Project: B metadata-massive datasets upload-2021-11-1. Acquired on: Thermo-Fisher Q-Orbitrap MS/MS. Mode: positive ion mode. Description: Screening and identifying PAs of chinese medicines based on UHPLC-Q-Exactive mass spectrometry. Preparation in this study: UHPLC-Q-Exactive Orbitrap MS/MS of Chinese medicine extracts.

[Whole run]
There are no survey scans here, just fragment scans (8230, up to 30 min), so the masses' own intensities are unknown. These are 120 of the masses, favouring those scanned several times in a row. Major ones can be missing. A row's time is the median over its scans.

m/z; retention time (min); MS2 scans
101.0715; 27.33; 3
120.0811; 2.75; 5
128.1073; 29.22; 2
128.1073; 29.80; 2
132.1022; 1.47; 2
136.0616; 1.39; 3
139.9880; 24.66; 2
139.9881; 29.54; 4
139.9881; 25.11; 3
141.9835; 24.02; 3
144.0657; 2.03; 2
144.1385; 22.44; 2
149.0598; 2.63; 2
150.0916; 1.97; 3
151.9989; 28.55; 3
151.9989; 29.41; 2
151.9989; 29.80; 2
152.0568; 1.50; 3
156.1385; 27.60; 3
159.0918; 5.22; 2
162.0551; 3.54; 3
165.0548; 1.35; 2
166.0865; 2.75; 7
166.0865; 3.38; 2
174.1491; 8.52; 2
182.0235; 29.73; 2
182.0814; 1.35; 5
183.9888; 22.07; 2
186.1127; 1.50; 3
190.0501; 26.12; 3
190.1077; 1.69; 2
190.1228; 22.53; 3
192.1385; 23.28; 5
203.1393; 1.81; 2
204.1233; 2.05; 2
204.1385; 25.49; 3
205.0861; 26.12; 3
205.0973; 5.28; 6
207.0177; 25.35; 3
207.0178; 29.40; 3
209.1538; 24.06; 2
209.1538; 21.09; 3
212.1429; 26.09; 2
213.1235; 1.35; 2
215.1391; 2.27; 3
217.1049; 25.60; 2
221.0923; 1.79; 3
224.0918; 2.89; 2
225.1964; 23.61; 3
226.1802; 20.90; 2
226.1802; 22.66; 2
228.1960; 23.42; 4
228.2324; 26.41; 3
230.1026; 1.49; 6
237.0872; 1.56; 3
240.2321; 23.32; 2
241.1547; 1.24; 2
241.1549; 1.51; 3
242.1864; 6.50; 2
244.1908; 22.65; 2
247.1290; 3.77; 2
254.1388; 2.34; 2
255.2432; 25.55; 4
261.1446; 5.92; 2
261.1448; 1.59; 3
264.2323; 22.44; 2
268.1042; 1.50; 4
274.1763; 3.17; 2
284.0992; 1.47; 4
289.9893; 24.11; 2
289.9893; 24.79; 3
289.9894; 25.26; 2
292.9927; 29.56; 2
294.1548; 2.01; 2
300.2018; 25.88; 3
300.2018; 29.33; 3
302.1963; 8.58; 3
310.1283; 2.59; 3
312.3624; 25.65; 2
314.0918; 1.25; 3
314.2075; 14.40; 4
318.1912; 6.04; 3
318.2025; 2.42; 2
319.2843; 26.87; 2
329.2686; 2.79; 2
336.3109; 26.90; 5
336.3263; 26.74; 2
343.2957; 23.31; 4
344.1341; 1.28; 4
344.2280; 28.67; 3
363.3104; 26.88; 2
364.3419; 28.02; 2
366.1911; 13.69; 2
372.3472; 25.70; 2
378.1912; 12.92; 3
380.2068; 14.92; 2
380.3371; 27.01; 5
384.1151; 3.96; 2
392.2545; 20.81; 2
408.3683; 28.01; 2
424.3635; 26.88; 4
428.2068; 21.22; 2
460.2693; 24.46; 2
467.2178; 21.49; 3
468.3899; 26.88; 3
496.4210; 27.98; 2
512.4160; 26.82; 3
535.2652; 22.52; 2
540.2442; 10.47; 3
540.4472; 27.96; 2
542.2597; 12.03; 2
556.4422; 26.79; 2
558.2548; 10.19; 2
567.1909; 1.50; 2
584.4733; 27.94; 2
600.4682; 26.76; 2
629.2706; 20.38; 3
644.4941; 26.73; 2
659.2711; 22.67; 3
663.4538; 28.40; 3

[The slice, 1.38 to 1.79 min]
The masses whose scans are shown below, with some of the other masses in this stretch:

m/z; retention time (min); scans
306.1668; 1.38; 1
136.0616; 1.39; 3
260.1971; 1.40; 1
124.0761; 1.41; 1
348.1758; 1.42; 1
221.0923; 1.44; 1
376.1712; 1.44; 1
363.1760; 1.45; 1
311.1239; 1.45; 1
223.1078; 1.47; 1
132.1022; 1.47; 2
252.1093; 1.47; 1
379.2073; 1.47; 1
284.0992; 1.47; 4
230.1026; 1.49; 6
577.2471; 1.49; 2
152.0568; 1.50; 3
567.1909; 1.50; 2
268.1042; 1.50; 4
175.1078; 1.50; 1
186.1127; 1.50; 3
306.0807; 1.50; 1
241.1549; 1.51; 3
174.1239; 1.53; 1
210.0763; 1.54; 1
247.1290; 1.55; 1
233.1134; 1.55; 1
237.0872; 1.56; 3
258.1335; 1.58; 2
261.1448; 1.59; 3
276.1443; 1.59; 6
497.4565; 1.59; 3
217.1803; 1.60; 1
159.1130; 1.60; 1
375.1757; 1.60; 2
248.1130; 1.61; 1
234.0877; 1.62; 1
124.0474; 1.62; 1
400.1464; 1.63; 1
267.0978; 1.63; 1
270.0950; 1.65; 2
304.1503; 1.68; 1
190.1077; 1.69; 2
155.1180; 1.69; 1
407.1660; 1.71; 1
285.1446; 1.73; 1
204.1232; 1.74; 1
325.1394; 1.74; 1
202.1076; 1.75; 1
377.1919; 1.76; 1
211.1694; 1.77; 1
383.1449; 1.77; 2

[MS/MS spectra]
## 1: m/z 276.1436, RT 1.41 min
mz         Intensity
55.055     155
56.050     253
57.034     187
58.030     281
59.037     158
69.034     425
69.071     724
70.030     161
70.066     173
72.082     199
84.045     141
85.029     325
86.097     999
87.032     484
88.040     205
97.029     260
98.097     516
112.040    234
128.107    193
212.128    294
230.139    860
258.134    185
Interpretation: Ion formula C12H22NO6+; adduct and structure open. Estimated probability 0.99. Likely class: Carboxylic acids and derivatives.
Chance of each structure for C12H23NO7 [M+H-H2O]+:
CC(C)CC(NC(C=O)C(O)C(O)C(O)CO)C(=O)O (7%)
CCC(C)C(NC(C=O)C(O)C(O)C(O)CO)C(=O)O (in silico) (5%)
not listed (88%)
Peaks:
258.134 C12H20NO5+
230.139 C11H20NO4+
212.128 C11H18NO3+
128.107 C7H14NO+
112.040 C5H6NO2+
98.097 C6H12N+
97.029 C5H5O2+
88.040 C3H6NO2+
86.097 C5H12N+
85.029 C4H5O2+
84.045 C4H6NO+
72.082 C4H10N+
70.066 C4H8N+
70.030 C3H4NO+
69.071 C5H9+
69.034 C4H5O+
58.030 C2H4NO+
57.034 C3H5O+
56.050 C3H6N+
55.055 C4H7+

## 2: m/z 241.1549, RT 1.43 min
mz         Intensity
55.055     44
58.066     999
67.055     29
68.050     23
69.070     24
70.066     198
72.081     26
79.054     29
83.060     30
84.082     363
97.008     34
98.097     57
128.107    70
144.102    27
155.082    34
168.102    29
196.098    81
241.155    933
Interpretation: Ion formula C12H21N2O3+; adduct and structure open. Estimated probability 1.00. Likely class: Carboxylic acids and derivatives.
Peaks:
241.155 C12H21N2O3+ (precursor)
196.098 C10H14NO3+
128.107 C7H14NO+
98.097 C6H12N+
84.082 C5H10N+
70.066 C4H8N+
58.066 C3H8N+
55.055 C4H7+

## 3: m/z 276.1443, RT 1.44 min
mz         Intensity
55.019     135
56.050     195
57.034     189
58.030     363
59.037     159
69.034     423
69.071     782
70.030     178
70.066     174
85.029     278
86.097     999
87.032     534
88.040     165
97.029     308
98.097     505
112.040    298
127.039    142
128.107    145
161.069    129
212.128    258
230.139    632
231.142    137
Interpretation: Ion formula C12H22NO6+; adduct and structure open. Estimated probability 0.99. Likely class: Carboxylic acids and derivatives.
Chance of each structure for C12H23NO7 [M+H-H2O]+:
CC(C)CC(NC(C=O)C(O)C(O)C(O)CO)C(=O)O (7%)
CCC(C)C(NC(C=O)C(O)C(O)C(O)CO)C(=O)O (in silico) (5%)
not listed (88%)
Peaks:
230.139 C11H20NO4+
212.128 C11H18NO3+
128.107 C7H14NO+
127.039 C6H7O3+
112.040 C5H6NO2+
98.097 C6H12N+
97.029 C5H5O2+
88.040 C3H6NO2+
86.097 C5H12N+
85.029 C4H5O2+
70.066 C4H8N+
70.030 C3H4NO+
69.071 C5H9+
69.034 C4H5O+
58.030 C2H4NO+
57.034 C3H5O+
56.050 C3H6N+
55.019 C3H3O+

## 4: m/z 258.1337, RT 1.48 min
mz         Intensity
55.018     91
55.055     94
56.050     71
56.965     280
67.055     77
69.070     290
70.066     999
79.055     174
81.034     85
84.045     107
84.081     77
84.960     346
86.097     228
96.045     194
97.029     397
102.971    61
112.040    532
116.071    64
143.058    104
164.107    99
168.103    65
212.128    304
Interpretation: Ion formula C12H20NO5+; adduct and structure open. Estimated probability 0.96.
Peaks:
212.128 C11H18NO3+
168.103 C9H14NO2+
164.107 C10H14NO+
116.071 C5H10NO2+
112.040 C5H6NO2+
97.029 C5H5O2+
96.045 C5H6NO+
86.097 C5H12N+
84.081 C5H10N+
84.045 C4H6NO+
81.034 C5H5O+
79.055 C6H7+
70.066 C4H8N+
69.070 C5H9+
67.055 C5H7+
56.050 C3H6N+
55.055 C4H7+
55.018 C3H3O+

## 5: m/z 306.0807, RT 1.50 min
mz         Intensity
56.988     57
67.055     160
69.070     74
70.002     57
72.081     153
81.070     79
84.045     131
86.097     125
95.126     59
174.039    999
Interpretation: C10H13N5NaO5+; most likely C10H13N5O5 as [M+Na]+. No structure assigned. Estimated probability 0.93. Likely class: Purine nucleosides. Another ion of the same compound would help confirm this.
Peaks:
174.039 C5H5N5NaO+
84.045 C4H6NO+
81.070 C6H9+
72.081 C4H10N+
69.070 C5H9+
67.055 C5H7+

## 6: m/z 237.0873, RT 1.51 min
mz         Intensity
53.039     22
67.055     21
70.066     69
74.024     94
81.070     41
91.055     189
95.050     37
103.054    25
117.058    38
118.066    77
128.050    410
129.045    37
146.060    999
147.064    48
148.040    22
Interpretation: C11H13N2O4+; most likely C11H12N2O4 as [M+H]+. No structure assigned. Estimated probability 0.97.
Chance of each structure for C11H12N2O4 [M+H]+:
3-(3-hydroxy-2-oxo-2,3-dihydro-1H-indol-3-yl)-alanine, NC(CC1(O)C(=O)Nc2ccccc21)C(=O)O (35%)
O=C(O)C1CC2c3ccccc3N(O)C2(O)N1 (9%)
O=C(O)C1CC2(O)c3cccc(O)c3NC2N1 (5%)
2-amino-3-[(3S)-3-hydroperoxyindol-3-yl]propanoic acid, NC(CC1(OO)C=Nc2ccccc21)C(=O)O (5%)
2-amino-3-(1-hydroxy-2-oxo-3H-indol-3-yl)propanoic acid, NC(CC1C(=O)N(O)c2ccccc21)C(=O)O (5%)
not listed (41%)
Peaks:
146.060 C9H8NO+
128.050 C9H6N+
118.066 C8H8N+
91.055 C7H7+
81.070 C6H9+
74.024 C2H4NO2+
70.066 C4H8N+

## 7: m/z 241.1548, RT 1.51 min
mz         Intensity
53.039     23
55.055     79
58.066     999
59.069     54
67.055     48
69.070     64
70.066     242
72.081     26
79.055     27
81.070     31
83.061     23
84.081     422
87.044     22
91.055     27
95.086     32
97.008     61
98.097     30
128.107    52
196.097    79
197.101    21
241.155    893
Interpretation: Ion formula C12H21N2O3+; adduct and structure open. Estimated probability 1.00. Likely class: Carboxylic acids and derivatives.
Peaks:
241.155 C12H21N2O3+ (precursor)
196.097 C10H14NO3+
128.107 C7H14NO+
84.081 C5H10N+
70.066 C4H8N+
69.070 C5H9+
67.055 C5H7+
58.066 C3H8N+
55.055 C4H7+

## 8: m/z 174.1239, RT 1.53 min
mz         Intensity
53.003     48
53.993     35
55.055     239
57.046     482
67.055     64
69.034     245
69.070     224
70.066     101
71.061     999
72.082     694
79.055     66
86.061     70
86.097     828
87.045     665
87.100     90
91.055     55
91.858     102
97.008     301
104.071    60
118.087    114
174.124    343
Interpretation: C7H16N3O2+; most likely C7H15N3O2 as [M+H]+. No structure assigned. Estimated probability 0.83.
Peaks:
174.124 C7H16N3O2+ (precursor)
118.087 C5H12NO2+
104.071 C4H10NO2+
87.045 C4H7O2+
86.097 C5H12N+
86.061 C4H8NO+
79.055 C6H7+
72.082 C4H10N+
71.061 C3H7N2+
70.066 C4H8N+
69.070 C5H9+
69.034 C4H5O+
67.055 C5H7+
57.046 C2H5N2+
55.055 C4H7+
53.003 C3HO+

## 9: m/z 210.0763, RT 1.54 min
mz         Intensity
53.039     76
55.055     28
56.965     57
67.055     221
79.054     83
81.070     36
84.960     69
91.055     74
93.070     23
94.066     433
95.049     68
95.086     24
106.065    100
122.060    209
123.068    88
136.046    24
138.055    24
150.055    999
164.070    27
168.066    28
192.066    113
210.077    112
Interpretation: C10H12NO4+; most likely C10H11NO4 as [M+H]+. No structure assigned. Estimated probability 0.85. Likely class: Pyridines and derivatives.
Chance of each structure for C10H11NO4 [M+H]+:
(4-formyl-5-hydroxy-6-methyl-3-pyridinyl)methyl acetate, CC(=O)OCc1cnc(C)c(O)c1C=O (in silico) (17%)
3-(4-formyl-5-hydroxy-6-methyl-3-pyridinyl)propanoic acid, Cc1ncc(CCC(=O)O)c(C=O)c1O (5%)
not listed (78%)
Peaks:
210.077 C10H12NO4+ (precursor)
192.066 C10H10NO3+
150.055 C8H8NO2+
122.060 C7H8NO+
106.065 C7H8N+
95.049 C6H7O+
94.066 C6H8N+
91.055 C7H7+
79.054 C6H7+
67.055 C5H7+
53.039 C4H5+

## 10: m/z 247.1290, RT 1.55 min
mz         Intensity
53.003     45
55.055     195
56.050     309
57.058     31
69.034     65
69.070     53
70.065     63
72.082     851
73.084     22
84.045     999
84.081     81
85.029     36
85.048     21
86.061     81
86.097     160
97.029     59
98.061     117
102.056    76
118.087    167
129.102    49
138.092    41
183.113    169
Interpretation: C10H19N2O5+; most likely C10H18N2O5 as [M+H]+. No structure assigned. Estimated probability 0.94.
Chance of each structure for C10H18N2O5 [M+H]+:
gamma-glutamylvaline, CC(C)C(NC(=O)CCC(N)C(=O)O)C(=O)O (29%)
H-glu-val-oh, CC(C)C(NC(=O)C(N)CCC(=O)O)C(=O)O (11%)
not listed (60%)
Peaks:
183.113 C9H15N2O2+
138.092 C8H12NO+
129.102 C6H13N2O+
118.087 C5H12NO2+
102.056 C4H8NO2+
98.061 C5H8NO+
97.029 C5H5O2+
86.097 C5H12N+
86.061 C4H8NO+
84.081 C5H10N+
84.045 C4H6NO+
72.082 C4H10N+
70.065 C4H8N+
69.070 C5H9+
69.034 C4H5O+
56.050 C3H6N+
55.055 C4H7+
53.003 C3HO+

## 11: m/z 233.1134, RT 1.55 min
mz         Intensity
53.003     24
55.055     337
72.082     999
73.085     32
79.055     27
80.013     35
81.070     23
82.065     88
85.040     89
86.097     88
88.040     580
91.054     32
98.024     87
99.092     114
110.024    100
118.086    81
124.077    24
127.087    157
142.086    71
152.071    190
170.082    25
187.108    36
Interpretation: C9H17N2O5+; most likely C9H16N2O5 as [M+H]+. No structure assigned. Estimated probability 0.98. Likely class: Carboxylic acids and derivatives.
Chance of each structure for C9H16N2O5 [M+H]+:
Aspartyl-Valine, CC(C)C(NC(=O)C(N)CC(=O)O)C(=O)O (14%)
not listed (86%)
Peaks:
152.071 C8H10NO2+
142.086 C7H12NO2+
127.087 C6H11N2O+
118.086 C5H12NO2+
110.024 C5H4NO2+
99.092 C5H11N2+
98.024 C4H4NO2+
88.040 C3H6NO2+
86.097 C5H12N+
85.040 C3H5N2O+
82.065 C5H8N+
72.082 C4H10N+
55.055 C4H7+

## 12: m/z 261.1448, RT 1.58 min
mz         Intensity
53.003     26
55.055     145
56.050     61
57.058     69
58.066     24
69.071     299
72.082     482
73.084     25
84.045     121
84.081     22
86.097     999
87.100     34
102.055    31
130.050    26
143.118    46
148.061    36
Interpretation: C11H21N2O5+; most likely C11H20N2O5 as [M+H]+. No structure assigned. Estimated probability 0.93. Likely class: Carboxylic acids and derivatives.
Chance of each structure for C11H20N2O5 [M+H]+:
Isoleucylglutamate, CCC(C)C(N)C(=O)NC(CCC(=O)O)C(=O)O (16%)
Leu-Glu, CC(C)CC(N)C(=O)NC(CCC(=O)O)C(=O)O (8%)
not listed (76%)
Peaks:
143.118 C7H15N2O+
86.097 C5H12N+
84.045 C4H6NO+
72.082 C4H10N+
69.071 C5H9+
56.050 C3H6N+
55.055 C4H7+

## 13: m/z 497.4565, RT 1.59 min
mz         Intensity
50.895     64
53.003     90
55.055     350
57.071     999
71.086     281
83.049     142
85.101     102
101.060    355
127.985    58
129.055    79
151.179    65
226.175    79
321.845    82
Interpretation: Tentative composition C31H61O4+. Estimated probability 0.81.
Peaks:
129.055 C6H9O3+
101.060 C5H9O2+
85.101 C6H13+
83.049 C5H7O+
71.086 C5H11+
57.071 C4H9+
55.055 C4H7+
53.003 C3HO+

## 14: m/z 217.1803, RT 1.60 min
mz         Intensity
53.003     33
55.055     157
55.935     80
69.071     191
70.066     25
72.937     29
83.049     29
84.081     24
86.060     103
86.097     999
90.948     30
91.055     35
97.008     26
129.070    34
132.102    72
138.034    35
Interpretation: No confident formula. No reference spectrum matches.

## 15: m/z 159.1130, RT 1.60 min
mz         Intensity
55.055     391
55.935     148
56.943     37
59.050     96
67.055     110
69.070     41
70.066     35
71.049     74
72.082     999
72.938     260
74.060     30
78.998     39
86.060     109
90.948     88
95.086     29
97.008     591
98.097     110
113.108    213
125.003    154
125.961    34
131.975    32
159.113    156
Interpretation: C7H15N2O2+; most likely C7H14N2O2 as [M+H]+. No structure assigned. Estimated probability 0.78.
Peaks:
159.113 C7H15N2O2+ (precursor)
113.108 C6H13N2+
98.097 C6H12N+
86.060 C4H8NO+
72.082 C4H10N+
71.049 C4H7O+
69.070 C5H9+
67.055 C5H7+
59.050 C3H7O+
55.055 C4H7+

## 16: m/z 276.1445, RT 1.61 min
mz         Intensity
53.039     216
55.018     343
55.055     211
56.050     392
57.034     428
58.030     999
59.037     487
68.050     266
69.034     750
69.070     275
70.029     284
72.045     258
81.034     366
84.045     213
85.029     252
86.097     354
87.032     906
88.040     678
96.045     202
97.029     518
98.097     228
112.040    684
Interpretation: Ion formula C12H22NO6+; adduct and structure open. Estimated probability 0.99. Likely class: Carboxylic acids and derivatives.
Chance of each structure for C12H23NO7 [M+H-H2O]+:
CC(C)CC(NC(C=O)C(O)C(O)C(O)CO)C(=O)O (7%)
CCC(C)C(NC(C=O)C(O)C(O)C(O)CO)C(=O)O (in silico) (5%)
not listed (88%)
Peaks:
112.040 C5H6NO2+
98.097 C6H12N+
97.029 C5H5O2+
96.045 C5H6NO+
88.040 C3H6NO2+
86.097 C5H12N+
85.029 C4H5O2+
84.045 C4H6NO+
81.034 C5H5O+
72.045 C3H6NO+
70.029 C3H4NO+
69.070 C5H9+
69.034 C4H5O+
68.050 C4H6N+
58.030 C2H4NO+
57.034 C3H5O+
56.050 C3H6N+
55.055 C4H7+
55.018 C3H3O+
53.039 C4H5+

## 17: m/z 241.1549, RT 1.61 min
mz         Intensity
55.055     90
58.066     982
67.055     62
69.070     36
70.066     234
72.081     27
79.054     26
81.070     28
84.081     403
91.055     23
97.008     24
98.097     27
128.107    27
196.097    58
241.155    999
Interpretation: Ion formula C12H21N2O3+; adduct and structure open. Estimated probability 1.00. Likely class: Carboxylic acids and derivatives.
Peaks:
241.155 C12H21N2O3+ (precursor)
196.097 C10H14NO3+
84.081 C5H10N+
70.066 C4H8N+
67.055 C5H7+
58.066 C3H8N+
55.055 C4H7+

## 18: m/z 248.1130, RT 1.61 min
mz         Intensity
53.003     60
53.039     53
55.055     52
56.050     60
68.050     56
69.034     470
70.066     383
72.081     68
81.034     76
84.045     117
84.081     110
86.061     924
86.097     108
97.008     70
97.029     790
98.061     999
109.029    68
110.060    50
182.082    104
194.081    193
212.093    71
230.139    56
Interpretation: C10H18NO6+; most likely C10H17NO6 as [M+H]+. No structure assigned. Estimated probability 0.89.
Peaks:
212.093 C10H14NO4+
194.081 C10H12NO3+
182.082 C9H12NO3+
110.060 C6H8NO+
109.029 C6H5O2+
98.061 C5H8NO+
97.029 C5H5O2+
86.097 C5H12N+
86.061 C4H8NO+
84.081 C5H10N+
84.045 C4H6NO+
81.034 C5H5O+
72.081 C4H10N+
70.066 C4H8N+
69.034 C4H5O+
68.050 C4H6N+
56.050 C3H6N+
55.055 C4H7+
53.039 C4H5+
53.003 C3HO+

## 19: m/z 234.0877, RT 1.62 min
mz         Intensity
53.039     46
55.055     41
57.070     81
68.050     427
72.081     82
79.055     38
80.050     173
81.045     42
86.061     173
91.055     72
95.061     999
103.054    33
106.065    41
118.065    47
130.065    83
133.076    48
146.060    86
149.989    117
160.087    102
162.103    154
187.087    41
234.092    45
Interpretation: Neutral losses: C2H2O3 to 160.087. Fragments with one fitting formula: 162.103 C9H12N3+, 160.087 C9H10N3+, 130.065 C9H8N+, 95.061 C5H7N2+, 91.055 C7H7+, 72.081 C4H10N+, 57.070 C4H9+. No confident formula. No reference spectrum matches.

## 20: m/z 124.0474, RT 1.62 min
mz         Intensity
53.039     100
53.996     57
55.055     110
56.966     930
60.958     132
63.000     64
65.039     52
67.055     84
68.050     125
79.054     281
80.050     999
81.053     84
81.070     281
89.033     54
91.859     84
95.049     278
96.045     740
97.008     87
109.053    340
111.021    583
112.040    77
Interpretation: No confident formula. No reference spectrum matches.

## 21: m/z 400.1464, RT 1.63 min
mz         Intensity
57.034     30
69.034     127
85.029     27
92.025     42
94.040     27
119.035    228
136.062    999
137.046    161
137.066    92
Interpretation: C15H22N5O8+; most likely C15H21N5O8 as [M+H]+. No structure assigned. Estimated probability 0.90. Likely class: Purine nucleosides.
Chance of each structure for C15H21N5O8 [M+H]+:
Nc1ncnc2c1ncn2C1OC(COC2OC(CO)C(O)C2O)C(O)C1O (33%)
Nc1ncnc2c1ncn2C1OC(CO)C(OC2OC(CO)C(O)C2O)C1O (18%)
Nc1ncnc2c1ncn2C1OC(CO)C(O)C1OC1OC(CO)C(O)C1O (11%)
Nc1ncnc2c1ncn2C1OC(COC2OCC(O)C(O)C2O)C(O)C1O (4%)
OCC1OC(Nc2ncnc3c2ncn3C2OC(CO)C(O)C2O)C(O)C1O (4%)
not listed (30%)
Peaks:
137.046 C5H5N4O+
136.062 C5H6N5+
119.035 C5H3N4+
92.025 C4H2N3+
69.034 C4H5O+

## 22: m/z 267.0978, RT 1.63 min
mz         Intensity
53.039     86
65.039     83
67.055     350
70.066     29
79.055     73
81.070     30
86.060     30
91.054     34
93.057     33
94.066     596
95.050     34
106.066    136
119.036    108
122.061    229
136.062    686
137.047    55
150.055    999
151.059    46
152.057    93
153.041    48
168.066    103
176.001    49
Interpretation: Tentative composition C12H15N2O5+. The call may need more than this one scan. Estimated probability 0.65.
Chance of each structure for C12H14N2O5 [M+H]+:
Aminobenzoyl-glutamate, Nc1ccc(C(=O)NC(CCC(=O)O)C(=O)O)cc1 (43%)
not listed (57%)
Peaks:
168.066 C8H10NO3+
150.055 C8H8NO2+
122.061 C7H8NO+
106.066 C7H8N+
94.066 C6H8N+
79.055 C6H7+
67.055 C5H7+
65.039 C5H5+
53.039 C4H5+

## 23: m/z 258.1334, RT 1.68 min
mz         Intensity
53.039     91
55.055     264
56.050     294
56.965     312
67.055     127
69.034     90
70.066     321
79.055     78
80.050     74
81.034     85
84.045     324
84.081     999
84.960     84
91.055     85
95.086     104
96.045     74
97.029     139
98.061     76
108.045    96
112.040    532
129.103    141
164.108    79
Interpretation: Tentative composition C12H20NO5+. Estimated probability 0.60.
Peaks:
164.108 C10H14NO+
112.040 C5H6NO2+
108.045 C6H6NO+
98.061 C5H8NO+
97.029 C5H5O2+
96.045 C5H6NO+
95.086 C7H11+
91.055 C7H7+
84.081 C5H10N+
84.045 C4H6NO+
81.034 C5H5O+
80.050 C5H6N+
79.055 C6H7+
70.066 C4H8N+
69.034 C4H5O+
67.055 C5H7+
56.050 C3H6N+
55.055 C4H7+
53.039 C4H5+

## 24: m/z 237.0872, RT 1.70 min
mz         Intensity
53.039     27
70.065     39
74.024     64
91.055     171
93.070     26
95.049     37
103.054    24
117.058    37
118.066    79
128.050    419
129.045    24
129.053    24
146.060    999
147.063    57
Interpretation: C11H13N2O4+; most likely C11H12N2O4 as [M+H]+. No structure assigned. Estimated probability 0.98.
Chance of each structure for C11H12N2O4 [M+H]+:
3-(3-hydroxy-2-oxo-2,3-dihydro-1H-indol-3-yl)-alanine, NC(CC1(O)C(=O)Nc2ccccc21)C(=O)O (35%)
O=C(O)C1CC2c3ccccc3N(O)C2(O)N1 (9%)
O=C(O)C1CC2(O)c3cccc(O)c3NC2N1 (5%)
2-amino-3-[(3S)-3-hydroperoxyindol-3-yl]propanoic acid, NC(CC1(OO)C=Nc2ccccc21)C(=O)O (5%)
2-amino-3-(1-hydroxy-2-oxo-3H-indol-3-yl)propanoic acid, NC(CC1C(=O)N(O)c2ccccc21)C(=O)O (5%)
not listed (41%)
Peaks:
146.060 C9H8NO+
128.050 C9H6N+
118.066 C8H8N+
91.055 C7H7+
74.024 C2H4NO2+

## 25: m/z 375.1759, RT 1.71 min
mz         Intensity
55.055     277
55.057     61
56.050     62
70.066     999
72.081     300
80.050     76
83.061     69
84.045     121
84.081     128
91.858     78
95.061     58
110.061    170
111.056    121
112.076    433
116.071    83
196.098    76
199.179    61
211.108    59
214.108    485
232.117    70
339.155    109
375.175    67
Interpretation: Neutral losses: 2 H2O to 339.155. Fragments with one fitting formula: 116.071 C5H10NO2+, 112.076 C6H10NO+, 111.056 C5H7N2O+, 84.081 C5H10N+, 84.045 C4H6NO+, 83.061 C4H7N2+, 80.050 C5H6N+, 72.081 C4H10N+, 56.050 C3H6N+, 55.055 C4H7+. No confident formula. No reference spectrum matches.

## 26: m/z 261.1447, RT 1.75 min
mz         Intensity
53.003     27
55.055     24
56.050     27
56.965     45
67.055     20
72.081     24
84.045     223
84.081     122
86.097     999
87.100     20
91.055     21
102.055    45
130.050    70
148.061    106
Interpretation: C11H20N2O5, [M+H]+: Leu-Glu or an isomer (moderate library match). C(C)(C)CC(N)C(=O)NC(CCC(=O)O)C(=O)O The spectrum does not separate it from Isoleucylglutamate (CCC(C)C(N)C(=O)NC(CCC(=O)O)C(=O)O).
Peaks:
148.061 C5H10NO4+
130.050 C5H8NO3+
102.055 C4H8NO2+
86.097 C5H12N+
84.081 C5H10N+
84.045 C4H6NO+
72.081 C4H10N+

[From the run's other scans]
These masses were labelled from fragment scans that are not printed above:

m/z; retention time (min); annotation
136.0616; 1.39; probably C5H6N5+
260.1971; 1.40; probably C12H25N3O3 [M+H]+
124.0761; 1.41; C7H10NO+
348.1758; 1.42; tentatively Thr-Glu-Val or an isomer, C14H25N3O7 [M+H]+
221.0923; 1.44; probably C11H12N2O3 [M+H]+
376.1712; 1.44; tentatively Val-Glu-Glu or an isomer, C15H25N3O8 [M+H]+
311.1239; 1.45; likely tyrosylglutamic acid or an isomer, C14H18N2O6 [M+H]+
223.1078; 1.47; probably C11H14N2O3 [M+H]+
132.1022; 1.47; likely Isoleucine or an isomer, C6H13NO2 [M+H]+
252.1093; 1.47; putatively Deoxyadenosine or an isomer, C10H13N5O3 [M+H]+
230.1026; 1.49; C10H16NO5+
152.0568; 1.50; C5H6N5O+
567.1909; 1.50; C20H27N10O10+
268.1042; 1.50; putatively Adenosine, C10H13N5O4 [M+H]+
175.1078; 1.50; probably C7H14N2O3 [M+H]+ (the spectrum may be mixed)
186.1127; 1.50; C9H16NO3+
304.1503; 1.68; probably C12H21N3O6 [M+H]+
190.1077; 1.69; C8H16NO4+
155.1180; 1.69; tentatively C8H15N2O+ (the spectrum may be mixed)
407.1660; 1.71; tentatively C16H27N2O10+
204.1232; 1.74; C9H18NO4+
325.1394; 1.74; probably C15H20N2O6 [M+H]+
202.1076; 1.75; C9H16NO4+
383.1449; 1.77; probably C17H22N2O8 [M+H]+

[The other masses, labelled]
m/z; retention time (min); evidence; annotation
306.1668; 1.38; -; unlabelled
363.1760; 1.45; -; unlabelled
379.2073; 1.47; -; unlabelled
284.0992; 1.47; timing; probably [M+H]+ of the molecule that gives 306.0807 (C10H13N5O5)
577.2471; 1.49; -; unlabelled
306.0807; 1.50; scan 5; probably C10H13N5O5 [M+Na]+
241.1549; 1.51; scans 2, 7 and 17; C12H21N2O3+
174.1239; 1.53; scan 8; probably C7H15N3O2 [M+H]+
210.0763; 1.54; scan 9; probably C10H11NO4 [M+H]+
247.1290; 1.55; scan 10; probably C10H18N2O5 [M+H]+
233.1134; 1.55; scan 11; probably C9H16N2O5 [M+H]+
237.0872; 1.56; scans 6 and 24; probably C11H12N2O4 [M+H]+
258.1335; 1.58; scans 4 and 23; C12H20NO5+
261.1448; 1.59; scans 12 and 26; tentatively Leu-Glu or an isomer, C11H20N2O5 [M+H]+
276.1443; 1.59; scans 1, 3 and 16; C12H22NO6+
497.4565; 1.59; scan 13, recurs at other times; tentatively C31H61O4+ (perhaps background, or a peak's tail)
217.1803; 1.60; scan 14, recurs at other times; unlabelled (perhaps background, or a peak's tail)
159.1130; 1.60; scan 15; probably C7H14N2O2 [M+H]+
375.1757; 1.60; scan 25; unlabelled
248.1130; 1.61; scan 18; probably C10H17NO6 [M+H]+
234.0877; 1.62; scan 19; unlabelled
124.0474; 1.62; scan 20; unlabelled
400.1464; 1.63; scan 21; probably C15H21N5O8 [M+H]+
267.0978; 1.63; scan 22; tentatively C12H15N2O5+
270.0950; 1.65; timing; probably [M+Na]+ of the molecule that gives 248.1130 (C10H17NO6)
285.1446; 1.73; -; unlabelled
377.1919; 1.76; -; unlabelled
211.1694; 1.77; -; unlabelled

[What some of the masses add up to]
- At 1.50 min, 2 masses probably come from one molecule, C10H13N5O5: 306.0807 [M+Na]+ and 284.0992 [M+H]+.
- At 1.61 min, 2 masses probably come from one molecule, C10H17NO6: 248.1130 [M+H]+ and 270.0950 [M+Na]+.